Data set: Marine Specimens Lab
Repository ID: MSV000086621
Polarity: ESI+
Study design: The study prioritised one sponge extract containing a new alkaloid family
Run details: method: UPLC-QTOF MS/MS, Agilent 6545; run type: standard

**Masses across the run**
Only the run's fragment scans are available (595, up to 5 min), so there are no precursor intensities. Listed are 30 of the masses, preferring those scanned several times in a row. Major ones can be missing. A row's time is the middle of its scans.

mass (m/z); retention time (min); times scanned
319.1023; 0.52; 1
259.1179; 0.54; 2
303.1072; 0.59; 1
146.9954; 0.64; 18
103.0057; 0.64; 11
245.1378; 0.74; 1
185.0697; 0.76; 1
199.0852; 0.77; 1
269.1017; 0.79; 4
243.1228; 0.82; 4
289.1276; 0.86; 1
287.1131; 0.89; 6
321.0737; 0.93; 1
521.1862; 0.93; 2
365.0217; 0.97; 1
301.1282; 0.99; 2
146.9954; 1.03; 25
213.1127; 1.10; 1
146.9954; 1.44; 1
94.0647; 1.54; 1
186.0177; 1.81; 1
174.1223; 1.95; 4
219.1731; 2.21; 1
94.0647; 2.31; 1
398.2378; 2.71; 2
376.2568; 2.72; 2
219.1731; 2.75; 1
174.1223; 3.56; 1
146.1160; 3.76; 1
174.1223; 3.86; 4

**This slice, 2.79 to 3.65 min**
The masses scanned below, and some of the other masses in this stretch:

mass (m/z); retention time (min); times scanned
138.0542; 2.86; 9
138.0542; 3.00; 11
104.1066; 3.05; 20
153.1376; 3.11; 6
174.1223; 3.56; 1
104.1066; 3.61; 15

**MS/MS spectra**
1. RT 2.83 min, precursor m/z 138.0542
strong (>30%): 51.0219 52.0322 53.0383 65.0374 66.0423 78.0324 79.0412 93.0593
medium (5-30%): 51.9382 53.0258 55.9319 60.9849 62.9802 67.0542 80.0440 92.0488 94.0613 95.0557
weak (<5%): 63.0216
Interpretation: The ion is C7H8NO2+. Estimated probability 1.00.
Annotated peaks: m/z 51.0219 C4H3+ | m/z 53.0383 C4H5+ | m/z 63.0216 C5H3+ | m/z 65.0374 C5H5+ | m/z 67.0542 C5H7+ | m/z 78.0324 C5H4N+ | m/z 92.0488 C6H6N+

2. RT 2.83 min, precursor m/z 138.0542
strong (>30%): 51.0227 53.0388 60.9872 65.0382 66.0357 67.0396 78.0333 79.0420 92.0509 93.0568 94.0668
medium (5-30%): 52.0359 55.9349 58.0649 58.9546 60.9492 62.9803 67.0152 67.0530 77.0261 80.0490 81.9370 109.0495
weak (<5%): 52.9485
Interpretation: The ion is C7H8NO2+. Estimated probability 1.00. Class: Pyridines and derivatives.
Annotated peaks: m/z 51.0227 C4H3+ | m/z 53.0388 C4H5+ | m/z 65.0382 C5H5+ | m/z 67.0530 C5H7+ | m/z 78.0333 C5H4N+ | m/z 80.0490 C5H6N+

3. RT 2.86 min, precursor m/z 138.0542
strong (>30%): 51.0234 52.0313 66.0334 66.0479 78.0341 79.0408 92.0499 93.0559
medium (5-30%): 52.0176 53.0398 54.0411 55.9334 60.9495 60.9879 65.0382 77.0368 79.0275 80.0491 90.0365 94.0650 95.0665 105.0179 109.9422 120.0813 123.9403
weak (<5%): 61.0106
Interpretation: The ion is C7H8NO2+. Estimated probability 1.00. Class: Pyridines and derivatives.
Annotated peaks: m/z 51.0234 C4H3+ | m/z 52.0176 C3H2N+ | m/z 53.0398 C4H5+ | m/z 65.0382 C5H5+ | m/z 66.0334 C4H4N+ | m/z 78.0341 C5H4N+ | m/z 80.0491 C5H6N+ | m/z 92.0499 C6H6N+ | m/z 94.0650 C6H8N+

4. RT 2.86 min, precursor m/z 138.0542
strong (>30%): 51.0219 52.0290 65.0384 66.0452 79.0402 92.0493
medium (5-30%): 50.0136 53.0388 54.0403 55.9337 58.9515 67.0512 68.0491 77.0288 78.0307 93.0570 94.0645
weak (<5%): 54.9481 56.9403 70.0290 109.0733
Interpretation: The ion is C7H8NO2+. Estimated probability 1.00. Class: Pyridines and derivatives.
Annotated peaks: m/z 51.0219 C4H3+ | m/z 53.0388 C4H5+ | m/z 65.0384 C5H5+ | m/z 68.0491 C4H6N+ | m/z 92.0493 C6H6N+ | m/z 94.0645 C6H8N+

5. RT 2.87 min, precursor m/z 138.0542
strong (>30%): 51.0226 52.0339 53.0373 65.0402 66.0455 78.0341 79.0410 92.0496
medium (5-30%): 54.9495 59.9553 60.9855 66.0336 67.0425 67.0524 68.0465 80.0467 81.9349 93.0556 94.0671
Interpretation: The ion is C7H8NO2+. Estimated probability 1.00. Class: Pyridines and derivatives.
Annotated peaks: m/z 51.0226 C4H3+ | m/z 53.0373 C4H5+ | m/z 66.0336 C4H4N+ | m/z 78.0341 C5H4N+ | m/z 92.0496 C6H6N+

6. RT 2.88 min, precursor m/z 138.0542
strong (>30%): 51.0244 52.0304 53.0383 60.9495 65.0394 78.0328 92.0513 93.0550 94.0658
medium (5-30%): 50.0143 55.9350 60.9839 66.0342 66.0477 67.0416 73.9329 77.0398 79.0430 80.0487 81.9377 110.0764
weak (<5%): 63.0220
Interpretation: The ion is C7H8NO2+. Estimated probability 1.00. Class: Pyridines and derivatives.
Annotated peaks: m/z 51.0244 C4H3+ | m/z 53.0383 C4H5+ | m/z 63.0220 C5H3+ | m/z 65.0394 C5H5+ | m/z 66.0342 C4H4N+ | m/z 77.0398 C6H5+ | m/z 78.0328 C5H4N+ | m/z 80.0487 C5H6N+ | m/z 94.0658 C6H8N+

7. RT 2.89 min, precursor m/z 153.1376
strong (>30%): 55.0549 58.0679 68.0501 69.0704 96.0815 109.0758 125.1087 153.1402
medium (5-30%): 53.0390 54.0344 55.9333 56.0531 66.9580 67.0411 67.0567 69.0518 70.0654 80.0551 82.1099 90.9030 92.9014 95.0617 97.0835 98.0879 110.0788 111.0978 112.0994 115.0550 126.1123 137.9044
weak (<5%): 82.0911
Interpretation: The ion is C9H17N2+. Estimated probability 0.99.
Annotated peaks: m/z 53.0390 C4H5+ | m/z 54.0344 C3H4N+ | m/z 55.0549 C4H7+ | m/z 68.0501 C4H6N+ | m/z 69.0704 C5H9+ | m/z 70.0654 C4H8N+ | m/z 95.0617 C5H7N2+ | m/z 96.0815 C6H10N+ | m/z 109.0758 C6H9N2+ | m/z 125.1087 C7H13N2+ | m/z 153.1402 precursor

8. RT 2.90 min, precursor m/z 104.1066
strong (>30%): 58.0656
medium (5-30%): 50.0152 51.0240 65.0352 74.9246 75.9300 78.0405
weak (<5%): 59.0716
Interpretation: The ion is C5H14NO+. Estimated probability 1.00. Class: Organonitrogen compounds.
Annotated peaks: m/z 58.0656 C3H8N+

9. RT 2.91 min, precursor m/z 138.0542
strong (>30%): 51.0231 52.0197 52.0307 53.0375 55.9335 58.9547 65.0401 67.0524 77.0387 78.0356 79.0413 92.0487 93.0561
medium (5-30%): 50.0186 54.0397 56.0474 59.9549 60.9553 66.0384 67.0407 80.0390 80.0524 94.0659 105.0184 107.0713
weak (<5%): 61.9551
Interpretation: The ion is C7H8NO2+. Estimated probability 1.00. Class: Pyridines and derivatives.
Annotated peaks: m/z 51.0231 C4H3+ | m/z 53.0375 C4H5+ | m/z 77.0387 C6H5+ | m/z 92.0487 C6H6N+ | m/z 94.0659 C6H8N+

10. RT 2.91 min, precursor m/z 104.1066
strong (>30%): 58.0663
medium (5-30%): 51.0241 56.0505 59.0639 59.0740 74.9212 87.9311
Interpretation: The ion is C5H14NO+. Estimated probability 1.00. Class: Organonitrogen compounds.
Annotated peaks: m/z 56.0505 C3H6N+ | m/z 58.0663 C3H8N+

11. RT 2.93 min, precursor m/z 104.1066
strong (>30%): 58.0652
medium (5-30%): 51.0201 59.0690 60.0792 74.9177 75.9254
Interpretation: The ion is C5H14NO+. Estimated probability 1.00.
Annotated peaks: m/z 58.0652 C3H8N+ | m/z 60.0792 C3H10N+

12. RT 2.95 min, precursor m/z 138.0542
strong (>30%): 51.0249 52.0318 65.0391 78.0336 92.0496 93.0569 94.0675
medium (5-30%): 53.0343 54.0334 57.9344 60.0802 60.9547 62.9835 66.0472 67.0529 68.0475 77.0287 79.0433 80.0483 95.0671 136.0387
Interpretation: The ion is C7H8NO2+. Estimated probability 1.00. Class: Pyridines and derivatives.
Annotated peaks: m/z 65.0391 C5H5+ | m/z 67.0529 C5H7+ | m/z 78.0336 C5H4N+ | m/z 92.0496 C6H6N+

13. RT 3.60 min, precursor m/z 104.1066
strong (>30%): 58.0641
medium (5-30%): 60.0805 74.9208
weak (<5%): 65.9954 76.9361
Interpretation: The ion is C5H14NO+. Estimated probability 1.00. Class: Organonitrogen compounds.
Annotated peaks: m/z 58.0641 C3H8N+ | m/z 60.0805 C3H10N+

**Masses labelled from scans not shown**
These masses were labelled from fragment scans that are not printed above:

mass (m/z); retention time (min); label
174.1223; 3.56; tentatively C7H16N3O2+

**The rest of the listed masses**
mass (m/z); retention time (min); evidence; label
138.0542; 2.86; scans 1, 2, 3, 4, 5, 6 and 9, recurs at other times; C7H8NO2+ (perhaps background, or a peak's tail)
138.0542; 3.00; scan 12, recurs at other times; C7H8NO2+ (perhaps background, or a peak's tail)
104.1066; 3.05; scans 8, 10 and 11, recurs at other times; C5H14NO+ (perhaps background, or a peak's tail)
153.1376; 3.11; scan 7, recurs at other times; C9H17N2+ (perhaps background, or a peak's tail)
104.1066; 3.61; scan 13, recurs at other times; C5H14NO+ (perhaps background, or a peak's tail)